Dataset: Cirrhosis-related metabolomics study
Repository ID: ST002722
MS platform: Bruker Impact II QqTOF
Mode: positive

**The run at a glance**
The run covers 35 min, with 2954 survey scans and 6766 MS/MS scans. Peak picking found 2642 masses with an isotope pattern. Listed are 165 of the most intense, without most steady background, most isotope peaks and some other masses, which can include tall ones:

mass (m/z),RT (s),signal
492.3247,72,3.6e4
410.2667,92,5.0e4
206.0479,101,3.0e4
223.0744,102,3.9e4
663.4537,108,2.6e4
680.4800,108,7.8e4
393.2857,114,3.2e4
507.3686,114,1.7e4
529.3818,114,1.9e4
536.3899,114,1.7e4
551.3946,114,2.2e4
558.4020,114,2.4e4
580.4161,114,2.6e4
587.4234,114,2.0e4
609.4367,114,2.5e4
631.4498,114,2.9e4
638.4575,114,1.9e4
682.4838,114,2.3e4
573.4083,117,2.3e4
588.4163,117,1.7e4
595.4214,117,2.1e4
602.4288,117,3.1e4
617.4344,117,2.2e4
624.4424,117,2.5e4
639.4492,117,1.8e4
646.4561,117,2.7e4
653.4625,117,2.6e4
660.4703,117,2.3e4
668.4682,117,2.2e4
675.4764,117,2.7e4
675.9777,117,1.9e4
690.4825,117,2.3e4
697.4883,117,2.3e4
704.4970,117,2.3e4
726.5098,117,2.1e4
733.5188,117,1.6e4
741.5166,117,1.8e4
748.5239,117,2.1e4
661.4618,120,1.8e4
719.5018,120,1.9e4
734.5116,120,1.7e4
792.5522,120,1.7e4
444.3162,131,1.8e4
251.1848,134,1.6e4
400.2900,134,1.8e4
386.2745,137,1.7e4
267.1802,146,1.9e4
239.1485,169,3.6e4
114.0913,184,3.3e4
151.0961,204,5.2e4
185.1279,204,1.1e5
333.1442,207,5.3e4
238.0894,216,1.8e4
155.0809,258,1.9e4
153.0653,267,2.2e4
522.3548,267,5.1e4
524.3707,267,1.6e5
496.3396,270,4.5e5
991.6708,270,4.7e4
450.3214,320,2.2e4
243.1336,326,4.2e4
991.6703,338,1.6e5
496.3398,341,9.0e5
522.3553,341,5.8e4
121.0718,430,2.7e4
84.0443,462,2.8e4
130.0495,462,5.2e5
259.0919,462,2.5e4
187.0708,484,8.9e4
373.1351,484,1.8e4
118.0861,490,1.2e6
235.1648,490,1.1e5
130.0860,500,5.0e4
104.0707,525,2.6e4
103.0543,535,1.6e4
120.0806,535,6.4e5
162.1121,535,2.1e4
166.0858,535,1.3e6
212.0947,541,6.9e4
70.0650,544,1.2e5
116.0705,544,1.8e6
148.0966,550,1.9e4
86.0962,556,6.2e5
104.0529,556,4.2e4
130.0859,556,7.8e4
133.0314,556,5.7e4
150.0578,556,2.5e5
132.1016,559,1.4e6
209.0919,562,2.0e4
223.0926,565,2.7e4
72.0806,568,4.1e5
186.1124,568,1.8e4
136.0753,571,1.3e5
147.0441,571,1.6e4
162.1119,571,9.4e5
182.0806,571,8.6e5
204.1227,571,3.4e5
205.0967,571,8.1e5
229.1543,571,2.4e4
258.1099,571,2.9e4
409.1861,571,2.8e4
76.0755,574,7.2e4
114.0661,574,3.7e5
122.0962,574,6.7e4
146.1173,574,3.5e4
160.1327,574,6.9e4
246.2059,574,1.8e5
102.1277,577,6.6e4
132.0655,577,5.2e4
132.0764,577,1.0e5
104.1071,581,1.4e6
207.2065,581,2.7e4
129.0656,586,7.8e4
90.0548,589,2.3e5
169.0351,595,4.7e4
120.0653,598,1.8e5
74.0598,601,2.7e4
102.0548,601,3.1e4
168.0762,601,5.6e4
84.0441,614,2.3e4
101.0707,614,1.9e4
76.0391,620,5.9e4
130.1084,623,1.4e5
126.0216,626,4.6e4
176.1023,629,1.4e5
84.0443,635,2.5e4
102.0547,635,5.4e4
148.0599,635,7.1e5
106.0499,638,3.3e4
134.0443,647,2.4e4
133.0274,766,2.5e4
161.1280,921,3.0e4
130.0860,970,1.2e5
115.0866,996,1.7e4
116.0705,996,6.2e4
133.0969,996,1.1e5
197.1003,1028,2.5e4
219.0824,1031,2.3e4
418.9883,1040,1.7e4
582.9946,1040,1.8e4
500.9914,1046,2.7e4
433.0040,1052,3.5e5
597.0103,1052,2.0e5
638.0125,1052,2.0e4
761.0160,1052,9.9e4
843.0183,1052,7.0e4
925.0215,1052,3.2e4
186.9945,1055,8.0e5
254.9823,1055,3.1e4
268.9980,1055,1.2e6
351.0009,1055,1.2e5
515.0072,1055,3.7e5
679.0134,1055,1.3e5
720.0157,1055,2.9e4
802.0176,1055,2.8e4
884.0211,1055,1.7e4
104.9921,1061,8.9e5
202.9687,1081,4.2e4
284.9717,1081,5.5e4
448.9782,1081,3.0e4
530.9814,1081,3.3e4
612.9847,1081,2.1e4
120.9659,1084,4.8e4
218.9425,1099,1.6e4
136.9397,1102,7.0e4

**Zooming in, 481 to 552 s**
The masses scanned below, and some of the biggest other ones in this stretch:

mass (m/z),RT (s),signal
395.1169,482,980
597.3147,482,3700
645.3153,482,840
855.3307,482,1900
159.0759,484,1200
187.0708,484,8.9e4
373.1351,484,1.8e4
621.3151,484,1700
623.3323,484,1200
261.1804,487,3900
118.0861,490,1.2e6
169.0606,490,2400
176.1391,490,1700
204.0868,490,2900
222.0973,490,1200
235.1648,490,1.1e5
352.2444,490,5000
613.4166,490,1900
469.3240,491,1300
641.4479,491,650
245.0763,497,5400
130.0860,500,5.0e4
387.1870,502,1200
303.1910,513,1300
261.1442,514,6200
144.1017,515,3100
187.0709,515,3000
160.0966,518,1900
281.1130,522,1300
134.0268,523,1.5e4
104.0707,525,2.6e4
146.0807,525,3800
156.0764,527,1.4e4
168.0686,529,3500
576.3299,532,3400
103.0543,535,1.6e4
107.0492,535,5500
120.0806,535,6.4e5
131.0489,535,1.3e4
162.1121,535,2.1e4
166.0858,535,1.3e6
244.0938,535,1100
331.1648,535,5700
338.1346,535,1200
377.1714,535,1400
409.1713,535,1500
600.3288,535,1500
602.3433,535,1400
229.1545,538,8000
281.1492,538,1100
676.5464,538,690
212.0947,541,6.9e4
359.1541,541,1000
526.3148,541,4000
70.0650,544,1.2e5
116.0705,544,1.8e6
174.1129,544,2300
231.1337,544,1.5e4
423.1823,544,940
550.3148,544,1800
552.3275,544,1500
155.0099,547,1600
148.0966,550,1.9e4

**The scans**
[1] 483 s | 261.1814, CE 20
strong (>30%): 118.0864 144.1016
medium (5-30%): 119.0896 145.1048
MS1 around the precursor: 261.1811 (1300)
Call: Best ion formula, uncertain: C12H25N2O4+. A better scan would help confirm this. Confidence 0.82.
Fragment ions: m/z 118.0864 C5H12NO2+; m/z 144.1016 C7H14NO2+

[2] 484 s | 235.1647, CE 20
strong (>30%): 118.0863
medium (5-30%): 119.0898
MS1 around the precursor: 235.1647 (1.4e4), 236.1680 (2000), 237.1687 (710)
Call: The ion is C10H23N2O4+. Confidence 0.97. Likely class: Carboxylic acids and derivatives.
Fragment ions: m/z 118.0863 C5H12NO2+

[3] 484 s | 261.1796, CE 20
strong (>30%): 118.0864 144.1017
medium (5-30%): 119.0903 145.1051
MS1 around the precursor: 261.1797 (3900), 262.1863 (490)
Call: The ion is C12H25N2O4+. Confidence 0.95.
Fragment ions: m/z 118.0864 C5H12NO2+; m/z 144.1017 C7H14NO2+

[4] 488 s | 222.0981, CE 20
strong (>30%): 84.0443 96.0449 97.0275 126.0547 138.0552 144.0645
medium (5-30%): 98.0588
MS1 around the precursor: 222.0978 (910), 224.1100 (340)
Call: Likely N-acetylglucosamine, CC(=O)NC1C(O)OC(CO)C(O)C1O or a close isomer (C8H15NO6, [M+H]+). Confidence 0.90. Likely class: Organooxygen compounds.
Fragment ions: m/z 84.0443 C4H6NO+; m/z 96.0449 C5H6NO+; m/z 97.0275 C5H5O2+; m/z 98.0588 C5H8NO+; m/z 126.0547 C6H8NO2+; m/z 138.0552 C7H8NO2+; m/z 144.0645 C6H10NO3+ (C2H6O3 lost)
Ranked candidates for C8H15NO6 [M+H]+: N-acetylglucosamine, CC(=O)NC1C(O)OC(CO)C(O)C1O: 23%; N-Acetyl-D-Mannosamine, CC(=O)NC(C=O)C(O)C(O)C(O)CO: 12%; CC(=O)NC1(O)CC(O)OC(CO)C1O: 5%; none of these: 60%

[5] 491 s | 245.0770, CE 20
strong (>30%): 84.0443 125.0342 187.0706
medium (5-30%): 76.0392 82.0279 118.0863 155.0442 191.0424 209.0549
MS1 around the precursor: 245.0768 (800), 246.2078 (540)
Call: Likely Pseudouridine, O=c1[nH]cc(C2OC(CO)C(O)C2O)c(=O)[nH]1 (C9H12N2O6, [M+H]+). Confidence 0.86.
Fragment ions: m/z 76.0392 C2H6NO2+; m/z 82.0279 C4H4NO+; m/z 84.0443 C4H6NO+; m/z 125.0342 C5H5N2O2+; m/z 155.0442 C6H7N2O3+ (C3H6O3 lost); m/z 187.0706 C7H11N2O4+ (C2H2O2 lost); m/z 209.0549 C9H9N2O4+ (2 H2O lost)
Ranked candidates for C9H12N2O6 [M+H]+: Pseudouridine, O=c1[nH]cc(C2OC(CO)C(O)C2O)c(=O)[nH]1: 86%; 5-(3,4,5-trihydroxyoxan-2-yl)-1H-pyrimidine-2,4-dione, O=c1[nH]cc(C2OCC(O)C(O)C2O)c(=O)[nH]1: 4%; none of these: 10%

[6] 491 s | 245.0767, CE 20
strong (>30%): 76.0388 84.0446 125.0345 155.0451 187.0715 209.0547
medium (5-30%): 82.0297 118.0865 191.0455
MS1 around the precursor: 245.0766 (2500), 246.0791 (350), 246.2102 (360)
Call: Likely Pseudouridine, O=c1[nH]cc(C2OC(CO)C(O)C2O)c(=O)[nH]1 (C9H12N2O6, [M+H]+). Confidence 0.86.
Fragment ions: m/z 76.0388 C2H6NO2+; m/z 82.0297 C4H4NO+; m/z 84.0446 C4H6NO+; m/z 125.0345 C5H5N2O2+; m/z 155.0451 C6H7N2O3+ (C3H6O3 lost); m/z 187.0715 C7H11N2O4+ (C2H2O2 lost); m/z 191.0455 C9H7N2O3+ (3 H2O lost); m/z 209.0547 C9H9N2O4+ (2 H2O lost)
Ranked candidates for C9H12N2O6 [M+H]+: Pseudouridine, O=c1[nH]cc(C2OC(CO)C(O)C2O)c(=O)[nH]1: 86%; 5-(3,4,5-trihydroxyoxan-2-yl)-1H-pyrimidine-2,4-dione, O=c1[nH]cc(C2OCC(O)C(O)C2O)c(=O)[nH]1: 4%; none of these: 10%

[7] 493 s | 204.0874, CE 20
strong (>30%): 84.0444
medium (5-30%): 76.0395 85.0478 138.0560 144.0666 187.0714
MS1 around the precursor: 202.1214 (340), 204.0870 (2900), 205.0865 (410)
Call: Best ion formula, uncertain: C8H14NO5+. This ion alone may not settle the call. Confidence 0.65.
Fragment ions: m/z 76.0395 C2H6NO2+; m/z 84.0444 C4H6NO+; m/z 138.0560 C7H8NO2+; m/z 144.0666 C6H10NO3+ (C2H4O2 lost)

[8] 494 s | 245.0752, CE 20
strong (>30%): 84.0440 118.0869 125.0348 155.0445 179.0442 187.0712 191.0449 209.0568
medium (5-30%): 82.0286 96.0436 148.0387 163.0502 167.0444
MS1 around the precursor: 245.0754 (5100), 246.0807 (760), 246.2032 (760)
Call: Likely Pseudouridine, O=c1[nH]cc(C2OC(CO)C(O)C2O)c(=O)[nH]1 (C9H12N2O6, [M+H]+). Confidence 0.73. Likely class: Nucleoside and nucleotide analogues.
Fragment ions: m/z 82.0286 C4H4NO+; m/z 84.0440 C4H6NO+; m/z 96.0436 C5H6NO+; m/z 125.0348 C5H5N2O2+; m/z 148.0387 C8H6NO2+; m/z 155.0445 C6H7N2O3+ (C3H6O3 lost); m/z 163.0502 C8H7N2O2+; m/z 167.0444 C7H7N2O3+ (C2H6O3 lost); m/z 179.0442 C8H7N2O3+; m/z 187.0712 C7H11N2O4+ (C2H2O2 lost); m/z 191.0449 C9H7N2O3+ (3 H2O lost); m/z 209.0568 C9H9N2O4+ (2 H2O lost)
Ranked candidates for C9H12N2O6 [M+H]+: Pseudouridine, O=c1[nH]cc(C2OC(CO)C(O)C2O)c(=O)[nH]1: 73%; 5-(3,4,5-trihydroxyoxan-2-yl)-1H-pyrimidine-2,4-dione, O=c1[nH]cc(C2OCC(O)C(O)C2O)c(=O)[nH]1: 7%; O=c1[nH]cc(C2(O)CC(O)C(CO)O2)c(=O)[nH]1: 7%; O=C1C=NC(C2OC(CO)C(O)C2O)C(=O)N1: 4%; none of these: 9%

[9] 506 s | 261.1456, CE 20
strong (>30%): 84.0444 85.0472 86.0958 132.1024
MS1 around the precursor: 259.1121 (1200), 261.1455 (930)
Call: Likely gamma-Glutamylleucine, CC(C)CC(NC(=O)CCC(N)C(=O)O)C(=O)O or a close isomer (C11H20N2O5, [M+H]+). Confidence 0.78. Likely class: Carboxylic acids and derivatives.
Fragment ions: m/z 84.0444 C4H6NO+; m/z 86.0958 C5H12N+; m/z 132.1024 C6H14NO2+
Ranked candidates for C11H20N2O5 [M+H]+: gamma-Glutamylleucine, CC(C)CC(NC(=O)CCC(N)C(=O)O)C(=O)O: 40%; gamma-Glu-Ile, CCC(C)C(NC(=O)CCC(N)C(=O)O)C(=O)O: 26%; Glu-Leu, CC(C)CC(NC(=O)C(N)CCC(=O)O)C(=O)O: 13%; 2-[[(4S)-4-amino-4-carboxybutanoyl]amino]hexanoic acid, CCCCC(NC(=O)CCC(N)C(=O)O)C(=O)O: 5%; none of these: 16%

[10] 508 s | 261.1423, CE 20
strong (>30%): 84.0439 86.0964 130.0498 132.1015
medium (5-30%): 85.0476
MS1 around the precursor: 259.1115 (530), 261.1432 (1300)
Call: Likely formula C11H20N2O5 ([M+H]+, ion C11H21N2O5+). Confidence 0.99. Likely class: Carboxylic acids and derivatives.
Fragment ions: m/z 84.0439 C4H6NO+; m/z 86.0964 C5H12N+; m/z 130.0498 C5H8NO3+; m/z 132.1015 C6H14NO2+
Ranked candidates for C11H20N2O5 [M+H]+: gamma-Glutamylleucine, CC(C)CC(NC(=O)CCC(N)C(=O)O)C(=O)O: 12%; gamma-Glu-Ile, CCC(C)C(NC(=O)CCC(N)C(=O)O)C(=O)O: 5%; none of these: 83%

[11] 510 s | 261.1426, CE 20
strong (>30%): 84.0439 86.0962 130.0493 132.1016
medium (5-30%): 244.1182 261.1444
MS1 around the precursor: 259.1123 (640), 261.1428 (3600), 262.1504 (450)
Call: Tentatively gamma-Glutamylleucine, CC(C)CC(NC(=O)CCC(N)C(=O)O)C(=O)O or a related isomer (C11H20N2O5, [M+H]+). Confidence 0.57. Likely class: Carboxylic acids and derivatives.
Fragment ions: m/z 84.0439 C4H6NO+; m/z 86.0962 C5H12N+; m/z 130.0493 C5H8NO3+; m/z 132.1016 C6H14NO2+; m/z 244.1182 C11H18NO5+ (NH3 lost); m/z 261.1444 C11H21N2O5+ precursor

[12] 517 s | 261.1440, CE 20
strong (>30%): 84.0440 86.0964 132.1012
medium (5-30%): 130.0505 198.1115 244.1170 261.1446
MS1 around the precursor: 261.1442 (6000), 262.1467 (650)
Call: Tentatively gamma-Glutamylleucine, CC(C)CC(NC(=O)CCC(N)C(=O)O)C(=O)O or a related isomer (C11H20N2O5, [M+H]+). Confidence 0.58. Likely class: Carboxylic acids and derivatives.
Fragment ions: m/z 84.0440 C4H6NO+; m/z 86.0964 C5H12N+; m/z 130.0505 C5H8NO3+; m/z 132.1012 C6H14NO2+; m/z 198.1115 C10H16NO3+ (CH5NO2 lost); m/z 244.1170 C11H18NO5+ (NH3 lost); m/z 261.1446 C11H21N2O5+ precursor

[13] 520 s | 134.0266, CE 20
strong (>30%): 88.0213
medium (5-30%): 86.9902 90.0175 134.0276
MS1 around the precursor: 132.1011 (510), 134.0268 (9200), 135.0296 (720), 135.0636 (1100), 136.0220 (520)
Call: The ion is C4H8NO2S+. Confidence 0.99. Likely class: Carboxylic acids and derivatives.
Fragment ions: m/z 86.9902 C3H3OS+ (CH5NO lost); m/z 88.0213 C3H6NS+ (CH2O2 lost); m/z 134.0276 C4H8NO2S+ precursor
Ranked candidates for C4H7NO2S [M+H]+: Thiazolidine-4-carboxylic acid, O=C(O)C1CSCN1: 11%; none of these: 89%

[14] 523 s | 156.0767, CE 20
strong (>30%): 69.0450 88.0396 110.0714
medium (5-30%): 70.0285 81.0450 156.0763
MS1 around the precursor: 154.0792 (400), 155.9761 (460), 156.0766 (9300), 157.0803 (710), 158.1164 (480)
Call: Likely 3-(1-Pyrazolyl)-alanine, NC(Cn1cccn1)C(=O)O (C6H9N3O2, [M+H]+). Confidence 0.79. Likely class: Carboxylic acids and derivatives.
Fragment ions: m/z 69.0450 C3H5N2+ (C3H5NO2 lost); m/z 70.0285 C3H4NO+ (C3H6N2O lost); m/z 81.0450 C4H5N2+ (*Cn1cccn1); m/z 88.0396 C3H6NO2+ (C3H4N2 lost); m/z 110.0714 C5H8N3+ (CH2O2 lost); m/z 156.0763 C6H10N3O2+ precursor
Ranked candidates for C6H9N3O2 [M+H]+: 3-(1-Pyrazolyl)-alanine, NC(Cn1cccn1)C(=O)O: 79%; none of these: 21%

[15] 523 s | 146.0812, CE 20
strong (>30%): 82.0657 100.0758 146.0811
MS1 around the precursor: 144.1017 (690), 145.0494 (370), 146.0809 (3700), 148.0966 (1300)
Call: Likely formula C6H11NO3 ([M+H]+, ion C6H12NO3+). Confidence 0.99. Likely class: Carboxylic acids and derivatives.
Fragment ions: m/z 82.0657 C5H8N+ (CH2O2 + H2O lost); m/z 100.0758 C5H10NO+ (CH2O2 lost); m/z 146.0811 C6H12NO3+ precursor
Ranked candidates for C6H11NO3 [M+H]+: CN1CC(O)CC1C(=O)O: 30%; O=C(O)C1CCC(O)CN1: 9%; none of these: 61%

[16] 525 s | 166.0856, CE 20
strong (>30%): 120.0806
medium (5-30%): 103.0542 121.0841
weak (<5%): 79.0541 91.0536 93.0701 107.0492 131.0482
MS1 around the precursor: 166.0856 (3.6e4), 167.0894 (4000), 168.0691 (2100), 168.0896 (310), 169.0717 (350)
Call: [M+H]+ of C9H11NO2: Phenylalanine, NC(Cc1ccccc1)C(=O)O. Confidence 0.95. Likely class: Carboxylic acids and derivatives.
Fragment ions: m/z 93.0701 C7H9+ (*Cc1ccccc1); m/z 103.0542 C8H7+ (CH5NO2 lost); m/z 120.0806 C8H10N+ phenylalanine immonium
Ranked candidates for C9H11NO2 [M+H]+: Phenylalanine, NC(Cc1ccccc1)C(=O)O: 95%; none of these: 5%

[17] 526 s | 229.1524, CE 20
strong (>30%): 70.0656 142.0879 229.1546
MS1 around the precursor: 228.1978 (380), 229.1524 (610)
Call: Best ion formula, uncertain: C11H21N2O3+. A better scan would help confirm this. Confidence 0.83.
Fragment ions: m/z 70.0656 C4H8N+; m/z 142.0879 C7H12NO2+ (C4H9NO lost); m/z 229.1546 C11H21N2O3+ precursor

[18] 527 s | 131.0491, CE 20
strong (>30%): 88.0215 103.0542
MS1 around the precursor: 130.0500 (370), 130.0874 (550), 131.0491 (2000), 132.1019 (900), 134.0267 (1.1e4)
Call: The ion is C9H7O+. A better scan would help confirm this. Much of the strong signal is not assigned to this ion.

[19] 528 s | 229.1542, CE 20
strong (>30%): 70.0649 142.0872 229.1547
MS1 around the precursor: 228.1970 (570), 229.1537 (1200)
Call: Tentatively Tmap, CC(C(=O)N1CCCC1C(=O)[O-])[N+](C)(C)C (C11H21N2O3, [M]+). Confidence 0.65. Likely class: Carboxylic acids and derivatives. A better scan would help confirm this.
Fragment ions: m/z 70.0649 C4H8N+; m/z 142.0872 C7H12NO2+ (C4H9NO lost); m/z 229.1547 C11H21N2O3+ precursor
Ranked candidates for C11H20N2O3 [M]+: Tmap, CC(C(=O)N1CCCC1C(=O)[O-])[N+](C)(C)C: 65%; none of these: 35%

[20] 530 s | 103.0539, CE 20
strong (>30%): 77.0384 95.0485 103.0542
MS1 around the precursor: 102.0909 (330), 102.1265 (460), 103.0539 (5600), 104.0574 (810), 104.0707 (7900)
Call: Elutes with scan 16, which has this ion among its fragments, so it may be a piece broken off in the ion source. From this scan alone: The ion is C8H7+. Possibly formed in the source. Confidence 0.94.
Fragment ions: m/z 77.0384 C6H5+ (C2H2 lost); m/z 103.0542 C8H7+ precursor

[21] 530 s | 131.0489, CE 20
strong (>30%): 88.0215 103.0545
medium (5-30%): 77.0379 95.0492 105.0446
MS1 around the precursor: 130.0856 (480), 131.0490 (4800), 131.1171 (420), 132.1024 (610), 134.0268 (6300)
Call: Tentatively Cinnamic acid, O=C(O)C=Cc1ccccc1 (C9H8O2, [M+H-H2O]+). Confidence 0.64.
Fragment ions: m/z 77.0379 C6H5+ (C3H2O lost); m/z 103.0545 C8H7+ (CO lost)
Ranked candidates for C9H8O2 [M+H-H2O]+: Cinnamic acid, O=C(O)C=Cc1ccccc1: 64%; none of these: 36%

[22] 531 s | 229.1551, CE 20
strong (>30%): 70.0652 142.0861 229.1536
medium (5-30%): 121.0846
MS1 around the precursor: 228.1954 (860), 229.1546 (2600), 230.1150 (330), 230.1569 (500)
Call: Best ion formula, uncertain: C11H21N2O3+. Confidence 0.78. Likely class: Carboxylic acids and derivatives.
Fragment ions: m/z 70.0652 C4H8N+; m/z 121.0846 C5H13O3+; m/z 142.0861 C7H12NO2+ (C4H9NO lost); m/z 229.1536 C11H21N2O3+ precursor

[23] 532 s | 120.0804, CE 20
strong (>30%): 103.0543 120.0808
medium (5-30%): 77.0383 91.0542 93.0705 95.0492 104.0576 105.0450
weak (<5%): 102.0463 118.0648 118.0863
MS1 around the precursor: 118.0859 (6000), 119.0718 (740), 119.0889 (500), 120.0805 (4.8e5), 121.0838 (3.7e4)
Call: Appears at about the same time as scan 16, whose fragments include this mass, so it may be a piece broken off in the ion source. Without that clue: The ion is C8H10N+. Possibly formed in the source. Confidence 1.00.
Fragment ions: m/z 77.0383 C6H5+ (C2H5N lost); m/z 91.0542 C7H7+ (CH3N lost); m/z 93.0705 C7H9+ (HCN lost); m/z 103.0543 C8H7+ (NH3 lost); m/z 120.0808 C8H10N+ precursor

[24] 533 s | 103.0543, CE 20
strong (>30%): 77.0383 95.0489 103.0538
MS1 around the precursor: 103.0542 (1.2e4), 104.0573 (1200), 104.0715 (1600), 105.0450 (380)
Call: Elutes with scan 16, whose fragments include this mass, so it may be a piece formed before the scan. Going by this scan only: The ion is C8H7+. Possibly formed in the source. Confidence 0.95.
Fragment ions: m/z 77.0383 C6H5+ (C2H2 lost); m/z 103.0538 C8H7+ precursor

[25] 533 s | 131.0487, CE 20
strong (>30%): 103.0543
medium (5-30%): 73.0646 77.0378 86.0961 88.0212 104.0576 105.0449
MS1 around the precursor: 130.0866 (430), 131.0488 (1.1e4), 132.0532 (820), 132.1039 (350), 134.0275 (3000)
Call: Tentatively Cinnamic acid, O=C(O)C=Cc1ccccc1 (C9H8O2, [M+H-H2O]+). A better scan would help confirm this. Confidence 0.60.
Fragment ions: m/z 77.0378 C6H5+ (C3H2O lost); m/z 103.0543 C8H7+ (CO lost)
Ranked candidates for C9H8O2 [M+H-H2O]+: Cinnamic acid, O=C(O)C=Cc1ccccc1: 60%; none of these: 40%

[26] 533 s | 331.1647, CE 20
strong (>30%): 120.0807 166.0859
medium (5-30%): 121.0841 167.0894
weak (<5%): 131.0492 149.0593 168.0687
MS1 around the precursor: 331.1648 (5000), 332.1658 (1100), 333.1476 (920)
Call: Comes out with scan 16, and together they fit one molecule, C9H11NO2, as [M+H]+ there and [2M+H]+ here. So this ion is probably C18H23N2O4+.
Fragment ions: m/z 120.0807 C8H10N+; m/z 166.0859 C9H12NO2+

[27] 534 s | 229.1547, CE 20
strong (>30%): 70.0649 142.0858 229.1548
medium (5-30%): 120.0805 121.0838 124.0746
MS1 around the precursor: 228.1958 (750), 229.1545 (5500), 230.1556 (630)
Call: Best ion formula, uncertain: C11H21N2O3+. Confidence 0.78. Likely class: Carboxylic acids and derivatives.
Fragment ions: m/z 70.0649 C4H8N+; m/z 120.0805 C8H10N+; m/z 124.0746 C7H10NO+; m/z 142.0858 C7H12NO2+ (C4H9NO lost); m/z 229.1548 C11H21N2O3+ precursor

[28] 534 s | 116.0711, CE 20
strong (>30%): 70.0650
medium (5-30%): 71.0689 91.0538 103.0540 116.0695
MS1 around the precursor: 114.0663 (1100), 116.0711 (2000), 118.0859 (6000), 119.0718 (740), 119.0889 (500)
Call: Likely formula C5H9NO2 ([M+H]+, ion C5H10NO2+). Confidence 0.77. Likely class: Carboxylic acids and derivatives.
Fragment ions: m/z 70.0650 C4H8N+ (CH2O2 lost); m/z 116.0695 C5H10NO2+ precursor
Ranked candidates for C5H9NO2 [M+H]+: Proline, O=C(O)C1CCCN1: 32%; 2-amino-3-methylbut-3-enoic acid, C=C(C)C(N)C(=O)O: 6%; Allylglycine, C=CCC(N)C(=O)O: 4%; none of these: 58%

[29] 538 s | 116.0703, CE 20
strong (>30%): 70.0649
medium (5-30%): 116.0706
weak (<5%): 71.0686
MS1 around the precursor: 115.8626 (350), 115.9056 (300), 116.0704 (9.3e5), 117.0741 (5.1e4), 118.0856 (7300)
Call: The ion is C5H10NO2+. Confidence 1.00. Likely class: Carboxylic acids and derivatives. Possibly formed in the source.
Fragment ions: m/z 70.0649 C4H8N+ (CH2O2 lost); m/z 116.0706 C5H10NO2+ precursor

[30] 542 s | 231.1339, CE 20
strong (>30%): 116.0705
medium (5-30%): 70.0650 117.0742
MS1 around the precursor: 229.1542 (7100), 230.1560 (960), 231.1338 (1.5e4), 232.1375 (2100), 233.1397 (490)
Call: Appears at about the same time as scan 28, and the two masses fit one molecule, C5H9NO2, as [M+H]+ there and [2M+H]+ here. So this ion is probably C10H19N2O4+.
Fragment ions: m/z 70.0650 C4H8N+; m/z 116.0705 C5H10NO2+

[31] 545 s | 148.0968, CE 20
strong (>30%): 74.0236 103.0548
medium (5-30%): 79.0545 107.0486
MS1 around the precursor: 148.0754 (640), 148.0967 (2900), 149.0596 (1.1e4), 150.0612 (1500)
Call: The ion is C6H14NO3+. A better scan would help confirm this. Confidence 0.98.
Fragment ions: m/z 74.0236 C2H4NO2+ (C4H10O lost)

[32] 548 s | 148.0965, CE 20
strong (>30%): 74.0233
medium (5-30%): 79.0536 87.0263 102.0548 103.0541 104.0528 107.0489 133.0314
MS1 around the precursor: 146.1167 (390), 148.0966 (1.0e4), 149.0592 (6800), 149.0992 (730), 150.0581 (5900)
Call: The ion is C6H14NO3+. Confidence 1.00.
Fragment ions: m/z 74.0233 C2H4NO2+ (C4H10O lost); m/z 102.0548 C4H8NO2+ (C2H6O lost)

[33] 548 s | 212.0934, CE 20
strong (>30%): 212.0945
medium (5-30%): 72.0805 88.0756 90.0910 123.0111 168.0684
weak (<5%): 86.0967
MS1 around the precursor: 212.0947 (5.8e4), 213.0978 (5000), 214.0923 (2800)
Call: The ion is C7H18NO4S+. Confidence 1.00. Likely class: Organic sulfonic acids and derivatives.
Fragment ions: m/z 72.0805 C4H10N+; m/z 86.0967 C5H12N+; m/z 88.0756 C4H10NO+; m/z 90.0910 C4H12NO+; m/z 123.0111 C3H7O3S+ (C4H11NO lost); m/z 168.0684 C5H14NO3S+ (C2H4O lost); m/z 212.0945 C7H18NO4S+ precursor

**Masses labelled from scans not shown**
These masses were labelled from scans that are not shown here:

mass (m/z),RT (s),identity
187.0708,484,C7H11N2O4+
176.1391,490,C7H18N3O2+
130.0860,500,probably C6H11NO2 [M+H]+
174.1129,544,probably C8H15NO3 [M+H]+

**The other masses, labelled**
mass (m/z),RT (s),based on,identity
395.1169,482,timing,probably [2M+Na]+ of the molecule that gives 187.0708 (C7H10N2O4)
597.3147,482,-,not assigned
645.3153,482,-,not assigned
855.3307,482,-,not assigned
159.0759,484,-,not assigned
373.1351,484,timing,probably [2M+H]+ of the molecule that gives 187.0708 (C7H10N2O4)
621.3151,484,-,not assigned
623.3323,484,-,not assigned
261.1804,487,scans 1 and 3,tentatively C12H25N2O4+
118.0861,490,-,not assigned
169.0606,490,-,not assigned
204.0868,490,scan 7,tentatively C8H14NO5+
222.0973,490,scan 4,"likely N-acetylglucosamine or an isomer, C8H15NO6 [M+H]+"
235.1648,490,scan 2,C10H23N2O4+
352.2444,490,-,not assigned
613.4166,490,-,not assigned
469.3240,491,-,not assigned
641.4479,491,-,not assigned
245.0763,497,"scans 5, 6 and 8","likely Pseudouridine, C9H12N2O6 [M+H]+"
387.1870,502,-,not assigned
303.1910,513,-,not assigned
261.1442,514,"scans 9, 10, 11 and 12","likely gamma-Glutamylleucine or an isomer, C11H20N2O5 [M+H]+"
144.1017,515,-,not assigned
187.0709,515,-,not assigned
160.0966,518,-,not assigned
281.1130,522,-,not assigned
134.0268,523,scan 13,C4H8NO2S+
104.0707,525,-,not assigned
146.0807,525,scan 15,probably C6H11NO3 [M+H]+
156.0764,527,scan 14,"likely 3-(1-Pyrazolyl)-alanine, C6H9N3O2 [M+H]+"
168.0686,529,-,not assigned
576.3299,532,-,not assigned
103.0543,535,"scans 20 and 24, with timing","C8H7+, probably an in-source fragment of the molecule that gives 166.0858 (Phenylalanine)"
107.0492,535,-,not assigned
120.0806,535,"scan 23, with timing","C8H10N+, probably an in-source fragment of the molecule that gives 166.0858 (Phenylalanine)"
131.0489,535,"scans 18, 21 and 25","tentatively Cinnamic acid, C9H8O2 [M+H-H2O]+"
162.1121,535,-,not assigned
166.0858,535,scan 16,"Phenylalanine, C9H11NO2 [M+H]+"
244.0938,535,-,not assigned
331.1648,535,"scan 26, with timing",probably [2M+H]+ of the molecule that gives 166.0858 (Phenylalanine)
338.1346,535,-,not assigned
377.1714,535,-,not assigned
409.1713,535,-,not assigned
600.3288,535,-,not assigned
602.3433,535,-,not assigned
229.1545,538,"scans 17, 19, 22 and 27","tentatively Tmap, C11H21N2O3 [M]+"
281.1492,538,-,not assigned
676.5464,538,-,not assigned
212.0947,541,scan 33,C7H18NO4S+
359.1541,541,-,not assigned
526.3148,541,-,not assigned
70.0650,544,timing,probably an in-source fragment of the molecule that gives 116.0705 (C5H9NO2)
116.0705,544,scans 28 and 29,probably C5H9NO2 [M+H]+
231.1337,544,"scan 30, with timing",probably [2M+H]+ of the molecule that gives 116.0705 (C5H9NO2)
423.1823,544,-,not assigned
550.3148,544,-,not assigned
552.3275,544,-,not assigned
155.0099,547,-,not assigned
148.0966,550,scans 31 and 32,probably C6H14NO3+

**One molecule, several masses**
- At 484 s, 3 masses probably come from one molecule, C7H10N2O4: 187.0708 [M+H]+, 373.1351 [2M+H]+ and 395.1169 [2M+Na]+.
- At 535 s, 4 masses probably come from one molecule, Phenylalanine (C9H11NO2): 166.0858 [M+H]+, 331.1648 [2M+H]+, 103.0543 fragment and 120.0806 fragment.
- At 544 s, 3 masses probably come from one molecule, C5H9NO2: 116.0705 [M+H]+, 231.1337 [2M+H]+ and 70.0650 fragment.